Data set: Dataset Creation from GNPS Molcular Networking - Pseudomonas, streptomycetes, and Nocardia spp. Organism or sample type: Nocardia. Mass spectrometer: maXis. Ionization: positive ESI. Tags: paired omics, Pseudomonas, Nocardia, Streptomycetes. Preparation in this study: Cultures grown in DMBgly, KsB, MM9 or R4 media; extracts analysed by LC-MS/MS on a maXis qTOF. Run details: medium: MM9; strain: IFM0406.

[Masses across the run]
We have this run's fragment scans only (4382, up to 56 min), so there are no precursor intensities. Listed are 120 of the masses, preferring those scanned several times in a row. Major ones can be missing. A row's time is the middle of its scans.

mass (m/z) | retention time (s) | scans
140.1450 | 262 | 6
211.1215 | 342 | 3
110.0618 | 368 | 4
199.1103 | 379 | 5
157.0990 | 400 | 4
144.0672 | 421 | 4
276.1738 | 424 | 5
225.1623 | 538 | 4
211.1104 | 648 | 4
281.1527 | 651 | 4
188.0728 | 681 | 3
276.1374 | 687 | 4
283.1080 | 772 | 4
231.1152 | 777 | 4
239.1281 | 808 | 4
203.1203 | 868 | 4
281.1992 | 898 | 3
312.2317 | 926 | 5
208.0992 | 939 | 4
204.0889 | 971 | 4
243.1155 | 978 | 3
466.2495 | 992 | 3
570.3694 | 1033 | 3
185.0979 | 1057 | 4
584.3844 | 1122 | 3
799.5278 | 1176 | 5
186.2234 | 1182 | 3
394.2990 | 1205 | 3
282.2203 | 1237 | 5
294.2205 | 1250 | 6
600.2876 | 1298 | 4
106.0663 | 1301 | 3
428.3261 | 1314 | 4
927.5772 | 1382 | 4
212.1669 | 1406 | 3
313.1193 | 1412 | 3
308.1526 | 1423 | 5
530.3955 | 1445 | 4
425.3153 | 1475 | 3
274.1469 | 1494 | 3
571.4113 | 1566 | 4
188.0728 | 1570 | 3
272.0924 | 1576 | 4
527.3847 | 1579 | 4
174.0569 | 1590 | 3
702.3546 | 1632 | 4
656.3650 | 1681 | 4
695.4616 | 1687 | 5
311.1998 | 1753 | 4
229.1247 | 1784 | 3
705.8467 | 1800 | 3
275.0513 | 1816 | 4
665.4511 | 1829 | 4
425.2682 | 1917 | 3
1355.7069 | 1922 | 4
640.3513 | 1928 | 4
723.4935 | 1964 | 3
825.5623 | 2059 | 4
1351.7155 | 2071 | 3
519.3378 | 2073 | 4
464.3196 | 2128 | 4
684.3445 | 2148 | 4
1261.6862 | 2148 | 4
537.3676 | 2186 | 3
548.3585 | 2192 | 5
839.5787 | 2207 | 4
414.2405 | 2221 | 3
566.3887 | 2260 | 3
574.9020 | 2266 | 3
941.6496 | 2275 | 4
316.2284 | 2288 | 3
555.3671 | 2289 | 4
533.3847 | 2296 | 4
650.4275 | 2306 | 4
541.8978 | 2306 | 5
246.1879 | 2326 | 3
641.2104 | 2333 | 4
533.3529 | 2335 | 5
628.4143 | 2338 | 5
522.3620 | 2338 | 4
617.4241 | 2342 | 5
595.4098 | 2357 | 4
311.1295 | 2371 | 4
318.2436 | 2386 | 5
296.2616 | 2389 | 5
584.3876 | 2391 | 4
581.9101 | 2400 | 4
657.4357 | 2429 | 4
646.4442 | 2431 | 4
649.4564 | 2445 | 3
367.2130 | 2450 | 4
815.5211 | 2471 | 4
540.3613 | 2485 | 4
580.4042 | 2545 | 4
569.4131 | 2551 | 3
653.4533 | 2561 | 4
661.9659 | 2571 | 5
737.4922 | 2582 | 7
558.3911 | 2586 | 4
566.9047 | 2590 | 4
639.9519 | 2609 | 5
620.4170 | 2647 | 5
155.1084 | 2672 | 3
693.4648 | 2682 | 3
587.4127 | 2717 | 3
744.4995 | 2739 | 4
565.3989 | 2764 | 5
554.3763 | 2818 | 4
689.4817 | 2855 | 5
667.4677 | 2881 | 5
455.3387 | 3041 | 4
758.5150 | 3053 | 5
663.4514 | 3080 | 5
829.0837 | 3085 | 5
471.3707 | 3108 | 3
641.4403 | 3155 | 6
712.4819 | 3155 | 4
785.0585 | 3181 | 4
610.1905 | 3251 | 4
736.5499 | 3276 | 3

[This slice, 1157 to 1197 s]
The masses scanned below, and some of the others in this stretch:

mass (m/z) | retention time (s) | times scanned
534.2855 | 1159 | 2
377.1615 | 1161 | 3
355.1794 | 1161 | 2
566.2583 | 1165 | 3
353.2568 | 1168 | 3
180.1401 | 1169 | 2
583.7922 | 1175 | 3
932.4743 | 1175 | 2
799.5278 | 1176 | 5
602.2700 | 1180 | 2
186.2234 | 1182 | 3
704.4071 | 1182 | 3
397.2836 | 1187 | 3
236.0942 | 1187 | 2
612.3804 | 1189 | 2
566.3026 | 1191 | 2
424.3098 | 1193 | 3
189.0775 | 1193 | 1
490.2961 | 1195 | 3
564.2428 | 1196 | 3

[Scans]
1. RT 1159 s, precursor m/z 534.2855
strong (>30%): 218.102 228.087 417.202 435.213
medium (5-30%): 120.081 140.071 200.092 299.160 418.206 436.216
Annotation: Tentatively CC(=O)OC1CCN(C(=O)C(N)C(C)C)C1C(CC(=O)O)OC(=O)C(Cc1ccccc1)NC(=O)C(C)C or a related isomer (C27H39N3O8, [M+H]+). Likely class: Peptidomimetics.
Chance of each structure for C27H39N3O8 [M+H]+:
  CC(=O)OC1CCN(C(=O)C(N)C(C)C)C1C(CC(=O)O)OC(=O)C(Cc1ccccc1)NC(=O)C(C)C (40%)
  not listed (60%)
Fragment ions:
  120.081 C8H10N+
  140.071 C7H10NO2+
  200.092 C9H14NO4+
  218.102 C9H16NO5+
  228.087 C10H14NO5+
  299.160 C14H23N2O5+
  417.202 C22H29N2O6+
  435.213 C22H31N2O7+ (C5H9NO lost)

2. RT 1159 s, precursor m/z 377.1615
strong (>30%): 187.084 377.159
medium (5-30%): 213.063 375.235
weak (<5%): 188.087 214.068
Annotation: Likely formula C19H22N4O3 ([M+Na]+, ion C19H22N4NaO3+). Likely class: Benzene and substituted derivatives. Another ion of the same compound would help confirm this.
Fragment ions:
  187.084 C9H12N2NaO+
  213.063 C10H10N2NaO2+
  377.159 C19H22N4NaO3+ precursor

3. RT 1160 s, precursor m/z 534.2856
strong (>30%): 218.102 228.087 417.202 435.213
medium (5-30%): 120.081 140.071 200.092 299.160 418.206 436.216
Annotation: Tentatively CC(=O)OC1CCN(C(=O)C(N)C(C)C)C1C(CC(=O)O)OC(=O)C(Cc1ccccc1)NC(=O)C(C)C or a related isomer (C27H39N3O8, [M+H]+). Likely class: Peptidomimetics.
Chance of each structure for C27H39N3O8 [M+H]+:
  CC(=O)OC1CCN(C(=O)C(N)C(C)C)C1C(CC(=O)O)OC(=O)C(Cc1ccccc1)NC(=O)C(C)C (40%)
  not listed (60%)
Fragment ions:
  120.081 C8H10N+
  140.071 C7H10NO2+
  200.092 C9H14NO4+
  218.102 C9H16NO5+
  228.087 C10H14NO5+
  299.160 C14H23N2O5+
  417.202 C22H29N2O6+
  435.213 C22H31N2O7+ (C5H9NO lost)

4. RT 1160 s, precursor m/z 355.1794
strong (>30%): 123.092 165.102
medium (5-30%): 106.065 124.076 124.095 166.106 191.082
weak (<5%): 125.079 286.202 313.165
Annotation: Comes out with scan 2, and the two masses fit one molecule, C19H22N4O3, as [M+Na]+ there and [M+H]+ here. That would make the ion C19H23N4O3+.
Fragment ions:
  106.065 C7H8N+
  123.092 C7H11N2+
  124.076 C7H10NO+
  165.102 C9H13N2O+
  191.082 C10H11N2O2+

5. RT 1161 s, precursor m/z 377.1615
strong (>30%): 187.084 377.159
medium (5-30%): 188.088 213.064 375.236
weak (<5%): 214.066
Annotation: Likely formula C19H22N4O3 ([M+Na]+, ion C19H22N4NaO3+). Likely class: Benzene and substituted derivatives. Another ion of the same compound would help confirm this.
Fragment ions:
  187.084 C9H12N2NaO+
  213.064 C10H10N2NaO2+
  377.159 C19H22N4NaO3+ precursor

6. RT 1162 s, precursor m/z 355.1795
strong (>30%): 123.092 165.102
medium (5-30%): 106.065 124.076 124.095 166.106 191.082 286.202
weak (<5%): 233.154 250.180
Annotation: Comes out with scan 2, and together they fit one molecule, C19H22N4O3, as [M+Na]+ there and [M+H]+ here. That would make the ion C19H23N4O3+.
Fragment ions:
  106.065 C7H8N+
  123.092 C7H11N2+
  124.076 C7H10NO+
  165.102 C9H13N2O+
  191.082 C10H11N2O2+

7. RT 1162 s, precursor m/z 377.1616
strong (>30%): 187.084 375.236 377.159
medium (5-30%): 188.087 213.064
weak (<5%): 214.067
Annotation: Likely formula C19H22N4O3 ([M+Na]+, ion C19H22N4NaO3+). Likely class: Benzene and substituted derivatives. Another ion of the same compound would help confirm this.
Fragment ions:
  187.084 C9H12N2NaO+
  213.064 C10H10N2NaO2+
  377.159 C19H22N4NaO3+ precursor

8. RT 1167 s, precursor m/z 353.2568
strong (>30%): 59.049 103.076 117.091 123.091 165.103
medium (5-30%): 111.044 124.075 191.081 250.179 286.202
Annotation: Likely formula C17H36O7 ([M+H]+, ion C17H37O7+). Some main peaks are unassigned, so the spectrum may be mixed.

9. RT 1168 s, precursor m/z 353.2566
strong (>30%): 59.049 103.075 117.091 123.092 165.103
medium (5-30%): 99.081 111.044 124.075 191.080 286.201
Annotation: Likely formula C17H36O7 ([M+H]+, ion C17H37O7+).
Chance of each structure for C17H36O7 [M+H]+:
  CC(O)COC(C)COC(C)COC(C)COC(C)COC(C)O (10%)
  not listed (90%)
Fragment ions:
  59.049 C3H7O+
  99.081 C6H11O+
  103.075 C5H11O2+
  111.044 C6H7O2+
  117.091 C6H13O2+

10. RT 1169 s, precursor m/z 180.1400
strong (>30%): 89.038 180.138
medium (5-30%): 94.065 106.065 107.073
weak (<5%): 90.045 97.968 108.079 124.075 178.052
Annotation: The ion is C11H18NO+. Likely class: Benzene and substituted derivatives.
Fragment ions:
  89.038 C7H5+
  94.065 C6H8N+ (C5H10O lost)
  106.065 C7H8N+ (C4H10O lost)
  107.073 C7H9N+•
  124.075 C7H10NO+ (C4H8 lost)
  180.138 C11H18NO+ precursor

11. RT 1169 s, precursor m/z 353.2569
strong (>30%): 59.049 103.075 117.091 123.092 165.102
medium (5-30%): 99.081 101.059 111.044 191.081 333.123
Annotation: Likely formula C17H36O7 ([M+H]+, ion C17H37O7+).
Chance of each structure for C17H36O7 [M+H]+:
  CC(O)COC(C)COC(C)COC(C)COC(C)COC(C)O (10%)
  not listed (90%)
Fragment ions:
  59.049 C3H7O+
  99.081 C6H11O+
  101.059 C5H9O2+
  103.075 C5H11O2+
  111.044 C6H7O2+
  117.091 C6H13O2+

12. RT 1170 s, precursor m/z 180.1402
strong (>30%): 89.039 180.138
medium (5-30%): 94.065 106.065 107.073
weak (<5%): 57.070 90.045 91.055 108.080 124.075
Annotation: The ion is C11H18NO+. Likely class: Benzene and substituted derivatives.
Fragment ions:
  57.070 C4H9+
  89.039 C7H5+
  91.055 C7H7+ (C4H11NO lost)
  94.065 C6H8N+ (C5H10O lost)
  106.065 C7H8N+ (C4H10O lost)
  107.073 C7H9N+•
  124.075 C7H10NO+ (C4H8 lost)
  180.138 C11H18NO+ precursor

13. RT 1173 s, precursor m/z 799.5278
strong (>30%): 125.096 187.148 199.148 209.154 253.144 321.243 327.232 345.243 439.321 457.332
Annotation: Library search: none. No formula scored well.

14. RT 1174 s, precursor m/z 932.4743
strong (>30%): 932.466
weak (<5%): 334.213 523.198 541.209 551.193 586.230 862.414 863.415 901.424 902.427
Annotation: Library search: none. No formula scored well. Losses from the precursor: CH5N to 901.424.

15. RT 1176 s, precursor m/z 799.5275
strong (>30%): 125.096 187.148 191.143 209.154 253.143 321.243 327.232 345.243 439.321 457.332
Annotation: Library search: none. No formula scored well.

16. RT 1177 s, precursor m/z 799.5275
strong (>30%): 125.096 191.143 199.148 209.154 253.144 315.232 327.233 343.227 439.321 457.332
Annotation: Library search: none. No formula scored well.

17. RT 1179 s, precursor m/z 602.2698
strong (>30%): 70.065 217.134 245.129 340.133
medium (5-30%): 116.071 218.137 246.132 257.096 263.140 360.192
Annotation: Likely formula C29H39N5O7S ([M+H]+, ion C29H40N5O7S+).
Chance of each structure for C29H39N5O7S [M+H]+:
  CSCCC(NC(=O)C1CCC(=O)N1)C(=O)N1CCCC1C(=O)NC(Cc1ccccc1)C(=O)N1CCCC1C(=O)O (in silico) (22%)
  not listed (78%)
Fragment ions:
  70.065 C4H8N+
  116.071 C5H10NO2+
  217.134 C13H17N2O+
  245.129 C14H17N2O2+
  263.140 C14H19N2O3+
  340.133 C15H22N3O4S+

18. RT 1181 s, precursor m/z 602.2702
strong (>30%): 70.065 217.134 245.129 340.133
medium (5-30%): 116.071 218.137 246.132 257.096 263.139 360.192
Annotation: Likely formula C29H39N5O7S ([M+H]+, ion C29H40N5O7S+).
Chance of each structure for C29H39N5O7S [M+H]+:
  CSCCC(NC(=O)C1CCC(=O)N1)C(=O)N1CCCC1C(=O)NC(Cc1ccccc1)C(=O)N1CCCC1C(=O)O (in silico) (22%)
  not listed (78%)
Fragment ions:
  70.065 C4H8N+
  116.071 C5H10NO2+
  217.134 C13H17N2O+
  245.129 C14H17N2O2+
  263.139 C14H19N2O3+
  340.133 C15H22N3O4S+

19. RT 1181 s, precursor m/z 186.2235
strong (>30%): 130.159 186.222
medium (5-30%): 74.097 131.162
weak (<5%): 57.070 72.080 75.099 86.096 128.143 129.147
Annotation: The ion is C12H28N+. Likely class: Organonitrogen compounds.
Fragment ions:
  57.070 C4H9+
  74.097 C4H12N+
  130.159 C8H20N+ (C4H8 lost)
  186.222 C12H28N+ precursor

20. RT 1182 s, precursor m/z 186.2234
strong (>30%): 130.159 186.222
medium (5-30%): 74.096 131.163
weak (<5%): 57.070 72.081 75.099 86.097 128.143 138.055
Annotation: The ion is C12H28N+. Likely class: Organonitrogen compounds.
Fragment ions:
  57.070 C4H9+
  74.096 C4H12N+
  130.159 C8H20N+ (C4H8 lost)
  186.222 C12H28N+ precursor

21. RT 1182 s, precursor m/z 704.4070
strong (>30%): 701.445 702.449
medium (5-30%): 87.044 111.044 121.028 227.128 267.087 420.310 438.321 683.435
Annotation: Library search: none. No formula scored well. Fragments with one fitting formula: 87.044 C4H7O2+.

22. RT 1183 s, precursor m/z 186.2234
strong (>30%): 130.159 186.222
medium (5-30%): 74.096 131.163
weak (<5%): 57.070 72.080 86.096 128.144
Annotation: The ion is C12H28N+. Likely class: Organonitrogen compounds.
Fragment ions:
  74.096 C4H12N+
  128.144 C8H18N+ (C4H10 lost)
  130.159 C8H20N+ (C4H8 lost)
  186.222 C12H28N+ precursor

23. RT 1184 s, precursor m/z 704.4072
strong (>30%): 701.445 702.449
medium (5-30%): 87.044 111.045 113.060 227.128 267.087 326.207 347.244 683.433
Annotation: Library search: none. No formula scored well. Fragments with one fitting formula: 87.044 C4H7O2+.

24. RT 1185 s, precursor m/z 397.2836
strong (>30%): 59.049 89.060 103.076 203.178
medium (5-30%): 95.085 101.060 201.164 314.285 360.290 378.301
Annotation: Likely formula C19H40O8 ([M+H]+, ion C19H41O8+). Likely class: Organooxygen compounds.
Fragment ions:
  59.049 C3H7O+
  89.060 C4H9O2+
  95.085 C7H11+
  101.060 C5H9O2+
  103.076 C5H11O2+
  201.164 C15H21+
  203.178 C15H23+

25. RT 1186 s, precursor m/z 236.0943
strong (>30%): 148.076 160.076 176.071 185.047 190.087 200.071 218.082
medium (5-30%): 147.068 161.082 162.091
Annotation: Level 3: related to the [M+H]+ ion of Indolelactic acid, O=C(O)C(O)Cc1c[nH]c2ccccc12, with +CH2O (+30.0106 Da). 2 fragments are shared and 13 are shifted. Formula C12H13NO4, [M+H]+. Treat the relationship as a lead only.
Fragment ions:
  147.068 C9H9NO+•
  148.076 C9H10NO+ (C3H4O3 lost)
  160.076 C10H10NO+ (C2H4O3 lost)
  162.091 C10H12NO+ (C2H2O3 lost)
  176.071 C10H10NO2+ (C2H4O2 lost)
  190.087 C11H12NO2+ (CH2O2 lost)
  200.071 C12H10NO2+ (2 H2O lost)
  218.082 C12H12NO3+ (H2O lost)

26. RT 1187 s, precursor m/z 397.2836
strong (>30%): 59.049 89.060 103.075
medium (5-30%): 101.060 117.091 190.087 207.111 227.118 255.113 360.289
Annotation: Likely formula C19H40O8 ([M+H]+, ion C19H41O8+). Likely class: Organooxygen compounds.
Fragment ions:
  59.049 C3H7O+
  89.060 C4H9O2+
  101.060 C5H9O2+
  103.075 C5H11O2+
  117.091 C6H13O2+

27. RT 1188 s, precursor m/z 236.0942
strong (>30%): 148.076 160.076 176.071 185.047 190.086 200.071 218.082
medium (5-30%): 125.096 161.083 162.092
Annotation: Likely formula C12H13NO4 ([M+H]+, ion C12H14NO4+). Likely class: Indoles and derivatives.
Fragment ions:
  148.076 C9H10NO+ (C3H4O3 lost)
  160.076 C10H10NO+ (C2H4O3 lost)
  161.083 C10H11NO+•
  162.092 C10H12NO+ (C2H2O3 lost)
  176.071 C10H10NO2+ (C2H4O2 lost)
  185.047 C11H7NO2+•
  190.086 C11H12NO2+ (CH2O2 lost)
  200.071 C12H10NO2+ (2 H2O lost)
  218.082 C12H12NO3+ (H2O lost)

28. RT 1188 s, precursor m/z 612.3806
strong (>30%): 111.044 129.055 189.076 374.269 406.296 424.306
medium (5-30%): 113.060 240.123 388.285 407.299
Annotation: Likely formula C32H53NO10 ([M+H]+, ion C32H54NO10+). Likely class: Steroids and steroid derivatives.
Fragment ions:
  111.044 C6H7O2+
  113.060 C6H9O2+
  129.055 C6H9O3+
  189.076 C8H13O5+
  240.123 C12H18NO4+
  374.269 C23H36NO3+
  388.285 C24H38NO3+
  406.296 C24H40NO4+
  424.306 C24H42NO5+

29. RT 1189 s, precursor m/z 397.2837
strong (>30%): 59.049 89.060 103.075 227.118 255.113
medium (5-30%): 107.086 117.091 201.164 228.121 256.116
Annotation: Likely formula C19H40O8 ([M+H]+, ion C19H41O8+). Likely class: Organooxygen compounds.
Fragment ions:
  59.049 C3H7O+
  89.060 C4H9O2+
  103.075 C5H11O2+
  107.086 C8H11+
  117.091 C6H13O2+
  201.164 C15H21+

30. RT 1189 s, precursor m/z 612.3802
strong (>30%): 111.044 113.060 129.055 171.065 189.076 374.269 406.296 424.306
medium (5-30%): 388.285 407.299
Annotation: Likely formula C32H53NO10 ([M+H]+, ion C32H54NO10+). Likely class: Steroids and steroid derivatives.
Fragment ions:
  111.044 C6H7O2+
  113.060 C6H9O2+
  129.055 C6H9O3+
  171.065 C8H11O4+
  189.076 C8H13O5+
  374.269 C23H36NO3+
  388.285 C24H38NO3+
  406.296 C24H40NO4+
  424.306 C24H42NO5+

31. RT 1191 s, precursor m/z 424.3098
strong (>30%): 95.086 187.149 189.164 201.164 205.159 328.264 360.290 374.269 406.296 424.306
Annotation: The ion is C24H42NO5+.
Fragment ions:
  95.086 C7H11+
  187.149 C14H19+
  189.164 C14H21+
  201.164 C15H21+
  205.159 C14H21O+
  328.264 C22H34NO+
  360.290 C23H38NO2+ (CH2O2 + H2O lost)
  374.269 C23H36NO3+
  406.296 C24H40NO4+ (H2O lost)
  424.306 C24H42NO5+ precursor

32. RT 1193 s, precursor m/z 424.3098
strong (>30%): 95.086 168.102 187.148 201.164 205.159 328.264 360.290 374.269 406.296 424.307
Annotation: The ion is C24H42NO5+.
Fragment ions:
  95.086 C7H11+
  168.102 C9H14NO2+
  187.148 C14H19+
  201.164 C15H21+
  205.159 C14H21O+
  328.264 C22H34NO+
  360.290 C23H38NO2+ (CH2O2 + H2O lost)
  374.269 C23H36NO3+
  406.296 C24H40NO4+ (H2O lost)
  424.307 C24H42NO5+ precursor

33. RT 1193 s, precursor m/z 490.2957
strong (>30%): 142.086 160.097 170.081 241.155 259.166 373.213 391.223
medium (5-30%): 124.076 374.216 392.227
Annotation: Likely formula C26H39N3O6 ([M+H]+, ion C26H40N3O6+). Likely class: Peptidomimetics.
Chance of each structure for C26H39N3O6 [M+H]+:
  CC(C)CC(=O)NC(Cc1ccccc1)C(=O)OC(CC(=O)O)C1CCCN1C(=O)C(N)C(C)C (31%)
  CCC(C)C(=O)NC(Cc1ccccc1)C(=O)OC(CC(=O)O)C1CCCN1C(=O)C(N)C(C)C (in silico) (9%)
  not listed (60%)
Fragment ions:
  124.076 C7H10NO+
  142.086 C7H12NO2+
  160.097 C7H14NO3+
  170.081 C8H12NO3+
  241.155 C12H21N2O3+
  259.166 C12H23N2O4+
  373.213 C21H29N2O4+
  391.223 C21H31N2O5+ (C5H9NO lost)

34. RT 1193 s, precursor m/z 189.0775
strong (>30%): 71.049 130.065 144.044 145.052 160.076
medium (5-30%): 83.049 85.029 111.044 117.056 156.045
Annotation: Best ion formula, uncertain: C8H13O5+. The call may need more than this one scan. Some main peaks are unassigned, so the spectrum may be mixed.

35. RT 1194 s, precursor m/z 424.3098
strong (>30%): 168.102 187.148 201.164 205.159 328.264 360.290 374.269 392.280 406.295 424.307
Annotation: Tentatively Brasilicardin C aglycone, COC(CC1C(C)=CCC2C1(C)CCC1C(C)(C)C(O)C(O)CC12C)C(N)C(=O)O or a related isomer (C24H41NO5, [M+H]+).
Chance of each structure for C24H41NO5 [M+H]+:
  Brasilicardin C aglycone, COC(CC1C(C)=CCC2C1(C)CCC1C(C)(C)C(O)C(O)CC12C)C(N)C(=O)O (21%)
  not listed (79%)
Fragment ions:
  168.102 C9H14NO2+
  187.148 C14H19+
  201.164 C15H21+
  205.159 C14H21O+
  328.264 C22H34NO+
  360.290 C23H38NO2+ (CH2O2 + H2O lost)
  374.269 C23H36NO3+
  392.280 C23H38NO4+ (CH4O lost)
  406.295 C24H40NO4+ (H2O lost)
  424.307 C24H42NO5+ precursor

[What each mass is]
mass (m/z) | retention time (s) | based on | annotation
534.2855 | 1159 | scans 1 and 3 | tentatively CC(=O)OC1CCN(C(=O)C(N)C(C)C)C1C(CC(=O)O)OC(=O)C(Cc1ccccc1)NC(=O)C(C)C or an isomer, C27H39N3O8 [M+H]+
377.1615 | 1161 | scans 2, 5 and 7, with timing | probably [M+Na]+ of the molecule that gives 355.1794 (C19H22N4O3)
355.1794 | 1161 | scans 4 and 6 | probably C19H22N4O3 [M+H]+
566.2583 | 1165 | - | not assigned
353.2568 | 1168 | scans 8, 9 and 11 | probably C17H36O7 [M+H]+ (the spectrum may be mixed)
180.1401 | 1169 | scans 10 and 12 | C11H18NO+
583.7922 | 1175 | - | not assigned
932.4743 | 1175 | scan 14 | not assigned
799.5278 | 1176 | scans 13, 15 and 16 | not assigned
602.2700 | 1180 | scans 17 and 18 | probably C29H39N5O7S [M+H]+
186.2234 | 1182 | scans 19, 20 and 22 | C12H28N+
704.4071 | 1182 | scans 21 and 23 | not assigned
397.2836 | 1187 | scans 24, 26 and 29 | probably C19H40O8 [M+H]+
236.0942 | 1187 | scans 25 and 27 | probably C12H13NO4 [M+H]+
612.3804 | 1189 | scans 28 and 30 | probably C32H53NO10 [M+H]+
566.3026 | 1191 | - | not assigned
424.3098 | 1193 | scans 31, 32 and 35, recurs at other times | tentatively Brasilicardin C aglycone or an isomer, C24H41NO5 [M+H]+ (perhaps background, or a peak's tail)
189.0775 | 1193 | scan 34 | tentatively C8H13O5+ (the spectrum may be mixed)
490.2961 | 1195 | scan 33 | probably C26H39N3O6 [M+H]+
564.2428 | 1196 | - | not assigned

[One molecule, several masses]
- At 1161 s, 2 masses probably come from one molecule, C19H22N4O3: 355.1794 [M+H]+ and 377.1615 [M+Na]+.